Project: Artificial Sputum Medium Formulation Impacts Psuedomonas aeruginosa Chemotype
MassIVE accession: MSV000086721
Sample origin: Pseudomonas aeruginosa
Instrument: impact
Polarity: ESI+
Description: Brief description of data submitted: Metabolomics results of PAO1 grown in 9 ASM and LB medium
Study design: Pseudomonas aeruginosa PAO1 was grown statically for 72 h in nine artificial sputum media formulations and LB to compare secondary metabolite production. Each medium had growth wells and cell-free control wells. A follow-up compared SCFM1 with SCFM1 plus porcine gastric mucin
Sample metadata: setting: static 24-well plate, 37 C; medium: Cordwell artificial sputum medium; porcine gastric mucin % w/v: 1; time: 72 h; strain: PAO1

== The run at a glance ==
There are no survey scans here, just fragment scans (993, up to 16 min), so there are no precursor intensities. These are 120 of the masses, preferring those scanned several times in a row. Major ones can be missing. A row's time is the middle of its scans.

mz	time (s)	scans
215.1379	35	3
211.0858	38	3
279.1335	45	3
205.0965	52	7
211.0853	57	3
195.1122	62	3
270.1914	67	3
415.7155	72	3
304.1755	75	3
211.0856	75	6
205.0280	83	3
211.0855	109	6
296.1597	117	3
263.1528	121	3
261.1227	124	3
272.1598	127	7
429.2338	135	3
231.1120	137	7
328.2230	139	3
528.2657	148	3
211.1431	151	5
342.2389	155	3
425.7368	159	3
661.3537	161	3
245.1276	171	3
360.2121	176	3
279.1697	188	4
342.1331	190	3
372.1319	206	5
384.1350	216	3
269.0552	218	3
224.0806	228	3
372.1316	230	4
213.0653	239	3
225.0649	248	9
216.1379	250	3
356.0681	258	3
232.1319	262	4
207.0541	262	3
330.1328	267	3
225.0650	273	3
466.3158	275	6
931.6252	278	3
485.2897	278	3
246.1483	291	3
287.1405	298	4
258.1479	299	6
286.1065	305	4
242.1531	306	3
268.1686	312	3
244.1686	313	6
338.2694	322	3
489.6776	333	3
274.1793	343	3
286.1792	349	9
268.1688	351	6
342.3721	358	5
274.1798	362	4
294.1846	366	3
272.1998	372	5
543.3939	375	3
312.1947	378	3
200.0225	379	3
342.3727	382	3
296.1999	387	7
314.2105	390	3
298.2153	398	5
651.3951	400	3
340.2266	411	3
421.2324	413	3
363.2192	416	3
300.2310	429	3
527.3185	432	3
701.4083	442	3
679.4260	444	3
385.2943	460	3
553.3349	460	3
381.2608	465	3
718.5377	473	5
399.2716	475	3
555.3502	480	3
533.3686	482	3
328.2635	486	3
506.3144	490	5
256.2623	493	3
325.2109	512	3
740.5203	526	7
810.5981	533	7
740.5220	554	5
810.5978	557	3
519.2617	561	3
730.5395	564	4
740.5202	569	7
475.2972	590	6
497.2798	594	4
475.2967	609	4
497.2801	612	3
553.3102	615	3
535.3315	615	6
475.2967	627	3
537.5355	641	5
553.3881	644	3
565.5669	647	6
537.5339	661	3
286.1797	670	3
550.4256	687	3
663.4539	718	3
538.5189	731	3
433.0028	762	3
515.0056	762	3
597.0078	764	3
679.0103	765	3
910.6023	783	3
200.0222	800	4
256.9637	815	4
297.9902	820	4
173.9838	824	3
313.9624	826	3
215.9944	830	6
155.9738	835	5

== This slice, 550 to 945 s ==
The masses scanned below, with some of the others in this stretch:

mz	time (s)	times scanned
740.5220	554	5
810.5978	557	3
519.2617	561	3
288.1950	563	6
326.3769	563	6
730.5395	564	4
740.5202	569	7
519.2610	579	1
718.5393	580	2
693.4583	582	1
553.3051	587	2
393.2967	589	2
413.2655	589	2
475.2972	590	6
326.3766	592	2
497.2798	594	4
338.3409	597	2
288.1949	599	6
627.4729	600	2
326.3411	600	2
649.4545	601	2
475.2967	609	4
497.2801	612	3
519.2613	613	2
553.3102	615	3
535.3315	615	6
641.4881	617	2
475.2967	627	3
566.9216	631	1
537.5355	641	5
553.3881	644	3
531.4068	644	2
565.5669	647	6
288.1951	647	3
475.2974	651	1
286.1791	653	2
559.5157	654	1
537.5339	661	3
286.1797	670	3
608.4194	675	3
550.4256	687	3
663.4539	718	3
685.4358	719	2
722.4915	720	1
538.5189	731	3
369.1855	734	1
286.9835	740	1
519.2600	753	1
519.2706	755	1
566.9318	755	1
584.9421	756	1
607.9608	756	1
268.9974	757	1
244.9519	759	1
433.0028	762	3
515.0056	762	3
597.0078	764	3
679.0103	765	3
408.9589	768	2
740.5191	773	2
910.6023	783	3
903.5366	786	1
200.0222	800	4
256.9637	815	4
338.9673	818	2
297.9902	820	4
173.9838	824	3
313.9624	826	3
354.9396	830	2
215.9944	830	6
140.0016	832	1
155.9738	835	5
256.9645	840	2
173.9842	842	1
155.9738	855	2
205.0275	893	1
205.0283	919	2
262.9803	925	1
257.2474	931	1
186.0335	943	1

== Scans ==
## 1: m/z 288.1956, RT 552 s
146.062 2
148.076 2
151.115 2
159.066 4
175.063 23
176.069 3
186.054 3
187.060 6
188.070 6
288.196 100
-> The ion is C18H26NO2+. A better scan would help confirm this.
Fragment ions: 148.076: C9H10NO+; 175.063: C10H9NO2+•; 176.069: C10H10NO2+; 188.070: C11H10NO2+; 288.196: C18H26NO2+ precursor

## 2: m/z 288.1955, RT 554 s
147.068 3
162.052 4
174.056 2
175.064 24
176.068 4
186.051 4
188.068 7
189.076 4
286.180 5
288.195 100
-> The ion is C18H26NO2+. Likely class: Quinolines and derivatives. A better scan would help confirm this.
Fragment ions: 147.068: C9H9NO+•; 174.056: C10H8NO2+; 175.064: C10H9NO2+•; 288.195: C18H26NO2+ precursor

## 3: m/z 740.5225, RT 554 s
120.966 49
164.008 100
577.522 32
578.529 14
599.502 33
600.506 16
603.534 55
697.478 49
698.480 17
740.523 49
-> Likely formula C39H76NO8P ([M+Na]+, ion C39H76NNaO8P+). Likely class: Glycerophospholipids.
Fragment ions: 164.008: C2H8NNaO4P+; 697.478: C37H71NaO8P+; 740.523: C39H76NNaO8P+ precursor

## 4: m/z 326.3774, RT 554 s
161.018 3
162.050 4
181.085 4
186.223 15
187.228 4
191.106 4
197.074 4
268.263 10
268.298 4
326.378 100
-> Best ion formula, uncertain: C22H48N+.

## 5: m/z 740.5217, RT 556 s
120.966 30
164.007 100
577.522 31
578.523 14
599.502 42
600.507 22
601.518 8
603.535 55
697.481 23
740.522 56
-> Likely formula C39H76NO8P ([M+Na]+, ion C39H76NNaO8P+). Likely class: Glycerophospholipids.
Fragment ions: 164.007: C2H8NNaO4P+; 697.481: C37H71NaO8P+; 740.522: C39H76NNaO8P+ precursor

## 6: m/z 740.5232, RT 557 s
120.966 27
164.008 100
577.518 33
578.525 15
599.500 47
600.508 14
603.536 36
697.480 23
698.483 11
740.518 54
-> The ion is C41H75NO8P+. Likely class: Glycerophospholipids. A better scan would help confirm this.
Fragment ions: 577.518: C37H69O4+; 599.500: C39H67O4+; 600.508: C35H71NO4P+; 603.536: C39H71O4+; 697.480: C39H70O8P+; 740.518: C41H75NO8P+ precursor

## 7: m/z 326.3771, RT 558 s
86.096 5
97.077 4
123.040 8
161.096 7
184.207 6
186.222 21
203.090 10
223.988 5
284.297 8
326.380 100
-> Low-mass fragments fit 97.077 C5H9N2+, 86.096 C5H12N+. Often a marker: 86.096 (leucine or isoleucine immonium); isomers are possible. No confident formula. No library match.

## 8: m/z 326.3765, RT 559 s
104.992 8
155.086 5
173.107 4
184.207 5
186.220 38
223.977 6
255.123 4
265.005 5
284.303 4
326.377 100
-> [M]+ of C22H48N; a weak lead is Didecyl-dimethylammonium, CCCCCCCCCC[N+](C)(C)CCCCCCCCCC or something close to it.

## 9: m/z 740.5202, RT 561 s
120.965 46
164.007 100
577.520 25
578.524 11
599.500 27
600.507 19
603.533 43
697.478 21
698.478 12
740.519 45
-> Likely formula C39H76NO8P ([M+Na]+, ion C39H76NNaO8P+). Likely class: Glycerophospholipids.
Fragment ions: 164.007: C2H8NNaO4P+; 577.520: C37H69O4+; 599.500: C37H68NaO4+; 603.533: C37H72NaO4+; 697.478: C37H71NaO8P+; 740.519: C39H76NNaO8P+ precursor

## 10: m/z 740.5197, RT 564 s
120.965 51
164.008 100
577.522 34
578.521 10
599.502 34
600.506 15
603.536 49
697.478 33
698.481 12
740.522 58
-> Best ion formula, uncertain: C39H76NNaO8P+. Likely class: Glycerophospholipids.
Fragment ions: 164.008: C2H8NNaO4P+; 577.522: C37H69O4+; 599.502: C37H68NaO4+; 697.478: C37H71NaO8P+; 740.522: C39H76NNaO8P+ precursor

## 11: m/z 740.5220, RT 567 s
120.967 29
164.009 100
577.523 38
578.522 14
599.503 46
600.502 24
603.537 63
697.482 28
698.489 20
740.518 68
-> Probably PE 36:4, C41H74NO8P, as [M+H]+. A better scan would help confirm this.
Fragment ions: 577.523: C40H67NO+•; 599.503: C39H67O4+; 603.537: C39H71O4+; 697.482: C39H70O8P+; 698.489: C39H71O8P+•; 740.518: C41H75NO8P+ precursor

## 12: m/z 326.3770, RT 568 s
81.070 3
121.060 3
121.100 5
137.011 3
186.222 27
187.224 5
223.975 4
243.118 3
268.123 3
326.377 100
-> [M]+ of C22H48N; a weak lead is Didecyl-dimethylammonium, CCCCCCCCCC[N+](C)(C)CCCCCCCCCC or something close to it.

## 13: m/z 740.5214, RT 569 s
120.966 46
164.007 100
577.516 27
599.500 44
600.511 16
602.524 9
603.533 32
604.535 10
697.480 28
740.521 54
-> Best ion formula, uncertain: C39H76NNaO8P+. Likely class: Glycerophospholipids.
Fragment ions: 164.007: C2H8NNaO4P+; 599.500: C37H68NaO4+; 602.524: C35H73NO4P+; 603.533: C37H72NaO4+; 697.480: C37H71NaO8P+; 740.521: C39H76NNaO8P+ precursor

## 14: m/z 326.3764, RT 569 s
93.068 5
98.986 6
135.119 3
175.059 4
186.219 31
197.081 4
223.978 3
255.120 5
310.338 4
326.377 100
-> Best ion formula, uncertain: C22H48N+.

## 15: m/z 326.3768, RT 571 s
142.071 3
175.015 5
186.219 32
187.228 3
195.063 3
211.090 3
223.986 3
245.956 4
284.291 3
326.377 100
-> The ion is C22H48N+.

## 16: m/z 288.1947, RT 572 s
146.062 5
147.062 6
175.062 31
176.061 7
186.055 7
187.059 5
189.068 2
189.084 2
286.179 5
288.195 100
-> The ion is C18H26NO2+. A better scan would help confirm this.

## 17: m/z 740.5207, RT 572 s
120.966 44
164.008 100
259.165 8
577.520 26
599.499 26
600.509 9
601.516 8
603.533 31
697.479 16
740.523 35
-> Likely formula C39H76NO8P ([M+Na]+, ion C39H76NNaO8P+). Likely class: Glycerophospholipids.
Fragment ions: 164.008: C2H8NNaO4P+; 259.165: C15H24NaO2+; 577.520: C37H69O4+; 599.499: C37H68NaO4+; 601.516: C37H70NaO4+; 603.533: C37H72NaO4+; 697.479: C37H71NaO8P+; 740.523: C39H76NNaO8P+ precursor

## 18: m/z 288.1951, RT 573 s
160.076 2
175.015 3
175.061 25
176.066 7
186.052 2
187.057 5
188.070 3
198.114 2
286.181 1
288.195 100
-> The ion is C18H26NO2+. A better scan would help confirm this.
Fragment ions: 160.076: C10H10NO+; 175.061: C10H9NO2+•; 188.070: C11H10NO2+; 288.195: C18H26NO2+ precursor

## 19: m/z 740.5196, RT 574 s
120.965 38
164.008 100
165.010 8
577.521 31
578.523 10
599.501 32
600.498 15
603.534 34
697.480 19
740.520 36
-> Likely formula C39H76NO8P ([M+Na]+, ion C39H76NNaO8P+). Likely class: Glycerophospholipids.
Fragment ions: 164.008: C2H8NNaO4P+; 577.521: C37H69O4+; 599.501: C37H68NaO4+; 697.480: C37H71NaO8P+; 740.520: C39H76NNaO8P+ precursor

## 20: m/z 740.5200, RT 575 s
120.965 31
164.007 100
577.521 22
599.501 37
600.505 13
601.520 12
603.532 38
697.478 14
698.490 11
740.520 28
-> Likely formula C39H76NO8P ([M+Na]+, ion C39H76NNaO8P+). Likely class: Glycerophospholipids.
Fragment ions: 164.007: C2H8NNaO4P+; 577.521: C37H69O4+; 599.501: C37H68NaO4+; 603.532: C37H72NaO4+; 697.478: C37H71NaO8P+; 740.520: C39H76NNaO8P+ precursor

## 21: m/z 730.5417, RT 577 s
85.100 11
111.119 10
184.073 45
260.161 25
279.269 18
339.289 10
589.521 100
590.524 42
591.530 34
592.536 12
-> Best ion formula, uncertain: C40H77NO8P+. Likely class: Glycerophospholipids. A better scan would help confirm this.
Fragment ions: 85.100: C6H13+; 184.073: C5H15NO4P+; 279.269: C19H35O+; 339.289: C21H39O3+; 589.521: C38H69O4+; 591.530: C38H71O4+

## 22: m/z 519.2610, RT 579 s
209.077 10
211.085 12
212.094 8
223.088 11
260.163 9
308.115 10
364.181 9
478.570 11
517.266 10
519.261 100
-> Best ion formula, uncertain: C24H40N4NaO5S+. This ion alone may not settle the call.
Fragment ions: 212.094: C7H18NO4S+; 519.261: C24H40N4NaO5S+ precursor

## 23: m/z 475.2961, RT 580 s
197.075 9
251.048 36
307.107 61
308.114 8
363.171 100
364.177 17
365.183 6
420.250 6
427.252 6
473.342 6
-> [M+H]+ of C28H43O4P; best candidate, uncertain: bis(2,4-ditert-butylphenyl) hydrogen phosphate, CC(C)(C)c1ccc(OP(=O)(O)Oc2ccc(C(C)(C)C)cc2C(C)(C)C)c(C(C)(C)C)c1. Likely class: Organic phosphoric acids and derivatives.
Fragment ions: 307.107: C16H20O4P+; 363.171: C20H28O4P+
Ranked candidates for C28H43O4P [M+H]+: bis(2,4-ditert-butylphenyl) hydrogen phosphate, CC(C)(C)c1ccc(OP(=O)(O)Oc2ccc(C(C)(C)C)cc2C(C)(C)C)c(C(C)(C)C)c1: 66%; something else: 34%

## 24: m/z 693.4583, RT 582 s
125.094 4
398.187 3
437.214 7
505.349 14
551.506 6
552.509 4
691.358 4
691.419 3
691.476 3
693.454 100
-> Best ion formula, uncertain: C37H66NaO10+.
Fragment ions: 125.094: C6H14NaO+; 437.214: C21H34NaO8+; 693.454: C37H66NaO10+ precursor

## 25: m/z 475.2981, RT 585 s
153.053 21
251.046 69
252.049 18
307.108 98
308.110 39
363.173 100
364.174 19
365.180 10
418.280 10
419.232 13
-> [M+H]+ of C28H43O4P; best candidate, uncertain: bis(2,4-ditert-butylphenyl) hydrogen phosphate, CC(C)(C)c1ccc(OP(=O)(O)Oc2ccc(C(C)(C)C)cc2C(C)(C)C)c(C(C)(C)C)c1.
Fragment ions: 251.046: C12H12O4P+; 307.108: C16H20O4P+; 363.173: C20H28O4P+; 419.232: C24H36O4P+
Ranked candidates for C28H43O4P [M+H]+: bis(2,4-ditert-butylphenyl) hydrogen phosphate, CC(C)(C)c1ccc(OP(=O)(O)Oc2ccc(C(C)(C)C)cc2C(C)(C)C)c(C(C)(C)C)c1: 62%; something else: 38%

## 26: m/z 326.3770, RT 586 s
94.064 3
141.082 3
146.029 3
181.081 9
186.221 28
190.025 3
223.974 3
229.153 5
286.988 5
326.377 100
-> [M]+ of C22H48N; a weak lead is Didecyl-dimethylammonium, CCCCCCCCCC[N+](C)(C)CCCCCCCCCC or something close to it. Likely class: Organonitrogen compounds.
Fragment ions: 186.221: C12H28N+; 326.377: C22H48N+ precursor

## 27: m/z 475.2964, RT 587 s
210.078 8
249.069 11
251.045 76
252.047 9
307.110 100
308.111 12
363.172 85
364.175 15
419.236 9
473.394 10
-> Likely formula C28H43O4P ([M+H]+, ion C28H44O4P+). Likely class: Organic phosphoric acids and derivatives.
Fragment ions: 251.045: C12H12O4P+; 307.110: C16H20O4P+; 363.172: C20H28O4P+; 419.236: C24H36O4P+

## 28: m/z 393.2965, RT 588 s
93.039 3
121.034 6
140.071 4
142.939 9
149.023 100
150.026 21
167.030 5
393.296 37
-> The ion is C22H42NaO4+. A better scan would help confirm this.

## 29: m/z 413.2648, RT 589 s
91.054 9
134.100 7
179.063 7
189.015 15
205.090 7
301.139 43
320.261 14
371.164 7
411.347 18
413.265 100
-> [M+Na]+ of C24H38O4; a weak lead is Diisooctyl phthalate, CC(C)CCCCCOC(=O)c1ccccc1C(=O)OCCCCCC(C)C or something close to it.

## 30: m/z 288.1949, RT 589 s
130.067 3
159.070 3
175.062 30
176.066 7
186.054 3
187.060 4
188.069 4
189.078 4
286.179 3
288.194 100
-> The ion is C18H26NO2+. A better scan would help confirm this.
Fragment ions: 175.062: C10H9NO2+•; 188.069: C11H10NO2+; 189.078: C11H11NO2+•; 288.194: C18H26NO2+ precursor

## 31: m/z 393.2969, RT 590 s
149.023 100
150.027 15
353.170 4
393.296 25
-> Likely formula C22H42O4 ([M+Na]+, ion C22H42NaO4+).

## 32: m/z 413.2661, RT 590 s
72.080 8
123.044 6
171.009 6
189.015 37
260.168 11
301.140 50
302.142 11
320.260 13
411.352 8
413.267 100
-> [M+Na]+ of C24H38O4; a weak lead is Dioctyl Phthalate, CCCCCCCCOC(=O)c1ccccc1C(=O)OCCCCCCCC or something close to it. Likely class: Benzene and substituted derivatives.
Fragment ions: 123.044: C7H7O2+; 189.015: C8H6NaO4+; 301.140: C16H22NaO4+; 413.267: C24H38NaO4+ precursor
Ranked candidates for C24H38O4 [M+Na]+: Dioctyl Phthalate, CCCCCCCCOC(=O)c1ccccc1C(=O)OCCCCCCCC: 33%; Diisooctyl phthalate, CC(C)CCCCCOC(=O)c1ccccc1C(=O)OCCCCCC(C)C: 21%; CCCCCCC(C)OC(=O)c1ccccc1C(=O)OC(C)CCCCCC: 4%; something else: 42%

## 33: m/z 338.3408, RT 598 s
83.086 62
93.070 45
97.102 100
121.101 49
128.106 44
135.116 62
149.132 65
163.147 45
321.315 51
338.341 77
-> Likely formula C22H43NO ([M+H]+, ion C22H44NO+). Likely class: Fatty Acyls.
Fragment ions: 83.086: C6H11+; 93.070: C7H9+; 97.102: C7H13+; 121.101: C9H13+; 128.106: C7H14NO+; 135.116: C10H15+; 149.132: C11H17+; 163.147: C12H19+; 321.315: C22H41O+; 338.341: C22H44NO+ precursor

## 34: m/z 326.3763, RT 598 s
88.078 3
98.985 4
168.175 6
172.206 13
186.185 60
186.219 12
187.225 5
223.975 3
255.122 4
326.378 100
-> Best ion formula, uncertain: C22H48N+.

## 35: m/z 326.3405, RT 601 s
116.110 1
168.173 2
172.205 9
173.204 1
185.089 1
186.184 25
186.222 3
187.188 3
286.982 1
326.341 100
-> Best ion formula, uncertain: C21H44NO+. A better scan would help confirm this.
Fragment ions: 172.205: C11H26N+; 186.184: C11H24NO+; 186.222: C12H28N+; 326.341: C21H44NO+ precursor

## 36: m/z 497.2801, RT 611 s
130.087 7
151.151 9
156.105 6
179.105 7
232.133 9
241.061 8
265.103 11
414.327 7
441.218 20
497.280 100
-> [M+H]+ of C24H40N4O5S; best candidate, uncertain: Cc1c(C)c(S(=O)(=O)NC(N)=NCCCC(N)C(=O)OC(C)(C)C)c(C)c2c1OC(C)(C)CC2. A better scan would help confirm this.
Fragment ions: 130.087: C6H12NO2+; 179.105: C11H15O2+; 232.133: C14H18NO2+; 265.103: C18H17S+; 441.218: C20H33N4O5S+; 497.280: C24H41N4O5S+ precursor
Ranked candidates for C24H40N4O5S [M+H]+: Cc1c(C)c(S(=O)(=O)NC(N)=NCCCC(N)C(=O)OC(C)(C)C)c(C)c2c1OC(C)(C)CC2: 52%; something else: 48%

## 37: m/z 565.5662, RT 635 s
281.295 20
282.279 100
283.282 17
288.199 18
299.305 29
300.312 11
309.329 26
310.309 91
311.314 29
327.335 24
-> [M+H]+ of C36H72N2O2; a weak lead is N-[2-(hexadecanoylamino)ethyl]octadecanamide, CCCCCCCCCCCCCCCCCC(=O)NCCNC(=O)CCCCCCCCCCCCCCC or something close to it. A better scan would help confirm this.
Fragment ions: 281.295: C18H37N2+; 282.279: C18H36NO+; 299.305: C18H39N2O+; 310.309: C20H40NO+; 327.335: C20H43N2O+

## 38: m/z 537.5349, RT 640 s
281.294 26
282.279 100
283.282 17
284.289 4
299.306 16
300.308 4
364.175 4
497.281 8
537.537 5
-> [M+H]+ of C34H68N2O2; a weak lead is N-[2-(hexadecanoylamino)ethyl]hexadecanamide, CCCCCCCCCCCCCCCC(=O)NCCNC(=O)CCCCCCCCCCCCCCC or something close to it. Likely class: Fatty Acyls. A better scan would help confirm this.
Fragment ions: 281.294: C18H37N2+; 282.279: C18H36NO+; 299.306: C18H39N2O+; 537.537: C34H69N2O2+ precursor

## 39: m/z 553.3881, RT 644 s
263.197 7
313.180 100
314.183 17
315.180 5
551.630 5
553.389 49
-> Likely formula C30H58O5S ([M+Na]+, ion C30H58NaO5S+).
Fragment ions: 263.197: C15H28NaO2+; 313.180: C15H30NaO3S+; 553.389: C30H58NaO5S+ precursor
Ranked candidates for C30H58O5S [M+Na]+: Didodecyl 3,3'-sulphinylbispropionate, CCCCCCCCCCCCOC(=O)CC[S+]([O-])CCC(=O)OCCCCCCCCCCCC: 37%; something else: 63%

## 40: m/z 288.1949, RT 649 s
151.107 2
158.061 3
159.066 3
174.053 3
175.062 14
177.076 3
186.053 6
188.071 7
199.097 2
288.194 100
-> The ion is C18H26NO2+. A better scan would help confirm this.

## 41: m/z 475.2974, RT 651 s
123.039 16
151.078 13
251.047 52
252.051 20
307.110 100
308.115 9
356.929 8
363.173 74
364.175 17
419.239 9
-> Likely formula C28H43O4P ([M+H]+, ion C28H44O4P+). Likely class: Organic phosphoric acids and derivatives. A better scan would help confirm this.
Fragment ions: 307.110: C16H20O4P+; 363.173: C20H28O4P+
Ranked candidates for C28H43O4P [M+H]+: bis(2,4-ditert-butylphenyl) hydrogen phosphate, CC(C)(C)c1ccc(OP(=O)(O)Oc2ccc(C(C)(C)C)cc2C(C)(C)C)c(C(C)(C)C)c1: 47%; something else: 53%

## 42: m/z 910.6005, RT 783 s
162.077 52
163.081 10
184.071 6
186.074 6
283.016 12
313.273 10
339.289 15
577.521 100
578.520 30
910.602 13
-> Best ion formula, uncertain: C46H89NO14P+.
Fragment ions: 162.077: C6H12NO4+; 313.273: C19H37O3+; 339.289: C21H39O3+; 577.521: C37H69O4+; 910.602: C46H89NO14P+ precursor

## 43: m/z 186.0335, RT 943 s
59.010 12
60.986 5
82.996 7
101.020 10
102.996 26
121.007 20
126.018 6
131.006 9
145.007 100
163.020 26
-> Ranked ion formulas (unconfirmed): C6H8N3O2S+ 0.09. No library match.

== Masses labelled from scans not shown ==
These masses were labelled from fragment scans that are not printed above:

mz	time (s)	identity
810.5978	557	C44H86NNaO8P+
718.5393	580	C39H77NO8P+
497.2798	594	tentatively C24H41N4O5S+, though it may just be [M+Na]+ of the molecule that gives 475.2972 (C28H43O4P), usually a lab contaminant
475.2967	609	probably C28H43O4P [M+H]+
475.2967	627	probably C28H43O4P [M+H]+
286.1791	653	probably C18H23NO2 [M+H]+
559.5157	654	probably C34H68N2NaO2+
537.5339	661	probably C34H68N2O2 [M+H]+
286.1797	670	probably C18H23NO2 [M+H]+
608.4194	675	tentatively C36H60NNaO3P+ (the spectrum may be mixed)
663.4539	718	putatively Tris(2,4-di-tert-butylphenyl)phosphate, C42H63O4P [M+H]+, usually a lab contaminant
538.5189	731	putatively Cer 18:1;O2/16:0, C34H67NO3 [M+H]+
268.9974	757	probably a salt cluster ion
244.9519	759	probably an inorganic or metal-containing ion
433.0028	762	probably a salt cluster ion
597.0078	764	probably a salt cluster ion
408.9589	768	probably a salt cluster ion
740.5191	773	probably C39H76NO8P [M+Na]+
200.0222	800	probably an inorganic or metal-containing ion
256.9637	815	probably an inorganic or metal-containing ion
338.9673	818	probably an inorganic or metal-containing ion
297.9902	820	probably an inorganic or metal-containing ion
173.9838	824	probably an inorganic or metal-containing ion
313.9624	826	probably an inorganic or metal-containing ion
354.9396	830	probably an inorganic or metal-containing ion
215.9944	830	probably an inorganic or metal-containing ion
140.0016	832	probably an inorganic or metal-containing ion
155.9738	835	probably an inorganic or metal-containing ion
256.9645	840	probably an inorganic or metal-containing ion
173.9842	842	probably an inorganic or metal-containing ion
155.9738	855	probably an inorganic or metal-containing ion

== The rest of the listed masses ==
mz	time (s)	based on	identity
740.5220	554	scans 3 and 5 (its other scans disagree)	probably C39H76NO8P [M+Na]+
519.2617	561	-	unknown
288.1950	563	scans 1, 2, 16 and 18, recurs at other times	probably C18H26NO2+ (perhaps background, or a peak's tail)
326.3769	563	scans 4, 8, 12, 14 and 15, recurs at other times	tentatively Didecyl-dimethylammonium or an isomer, C22H48N [M]+, usually a lab contaminant (perhaps background, or a peak's tail)
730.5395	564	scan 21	tentatively C40H77NO8P+
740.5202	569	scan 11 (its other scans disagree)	likely PE 36:4, C41H74NO8P [M+H]+
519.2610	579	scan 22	tentatively C24H40N4NaO5S+
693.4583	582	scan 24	tentatively C37H66NaO10+
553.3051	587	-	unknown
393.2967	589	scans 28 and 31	probably C22H42O4 [M+Na]+
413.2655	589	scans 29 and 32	tentatively Diisooctyl phthalate or an isomer, C24H38O4 [M+Na]+, usually a lab contaminant
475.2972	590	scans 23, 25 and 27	tentatively bis(2,4-ditert-butylphenyl) hydrogen phosphate, C28H43O4P [M+H]+, usually a lab contaminant
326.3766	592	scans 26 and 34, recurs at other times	tentatively Didecyl-dimethylammonium or an isomer, C22H48N [M]+, usually a lab contaminant (perhaps background, or a peak's tail)
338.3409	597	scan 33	probably C22H43NO [M+H]+
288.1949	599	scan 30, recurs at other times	probably C18H26NO2+ (perhaps background, or a peak's tail)
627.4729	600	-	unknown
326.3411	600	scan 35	tentatively C21H44NO+
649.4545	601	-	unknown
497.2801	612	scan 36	tentatively Cc1c(C)c(S(=O)(=O)NC(N)=NCCCC(N)C(=O)OC(C)(C)C)c(C)c2c1OC(C)(C)CC2, C24H40N4O5S [M+H]+
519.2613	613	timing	probably [M+Na]+ of the molecule that gives 497.2801 (C24H40N4O5S)
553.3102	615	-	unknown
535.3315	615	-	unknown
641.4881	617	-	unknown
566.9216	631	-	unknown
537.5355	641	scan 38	tentatively N-[2-(hexadecanoylamino)ethyl]hexadecanamide or an isomer, C34H68N2O2 [M+H]+, usually a lab contaminant
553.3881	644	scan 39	probably C30H58O5S [M+Na]+
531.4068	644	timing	probably [M+H]+ of the molecule that gives 553.3881 (C30H58O5S)
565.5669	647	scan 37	tentatively N-[2-(hexadecanoylamino)ethyl]octadecanamide or an isomer, C36H72N2O2 [M+H]+, usually a lab contaminant
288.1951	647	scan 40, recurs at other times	probably C18H26NO2+ (perhaps background, or a peak's tail)
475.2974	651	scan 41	probably C28H43O4P [M+H]+
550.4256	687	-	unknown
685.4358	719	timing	probably [M+Na]+ of the molecule that gives 663.4539 (putatively Tris(2,4-di-tert-butylphenyl)phosphate), usually a lab contaminant
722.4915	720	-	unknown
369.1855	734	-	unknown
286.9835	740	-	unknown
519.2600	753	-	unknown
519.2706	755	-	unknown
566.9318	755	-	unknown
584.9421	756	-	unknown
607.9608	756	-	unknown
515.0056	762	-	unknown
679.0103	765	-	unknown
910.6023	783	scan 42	tentatively C46H89NO14P+
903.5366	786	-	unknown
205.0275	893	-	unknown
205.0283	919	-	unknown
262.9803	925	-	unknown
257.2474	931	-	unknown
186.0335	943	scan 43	unknown

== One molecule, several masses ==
- At 612 s, 2 masses probably come from one molecule, tentatively Cc1c(C)c(S(=O)(=O)NC(N)=NCCCC(N)C(=O)OC(C)(C)C)c(C)c2c1OC(C)(C)CC2 (C24H40N4O5S): 497.2801 [M+H]+ and 519.2613 [M+Na]+.
- At 644 s, 2 masses probably come from one molecule, C30H58O5S: 553.3881 [M+Na]+ and 531.4068 [M+H]+.
- At 718 s, 2 masses probably come from one molecule, putatively Tris(2,4-di-tert-butylphenyl)phosphate (C42H63O4P), usually a lab contaminant: 663.4539 [M+H]+ and 685.4358 [M+Na]+.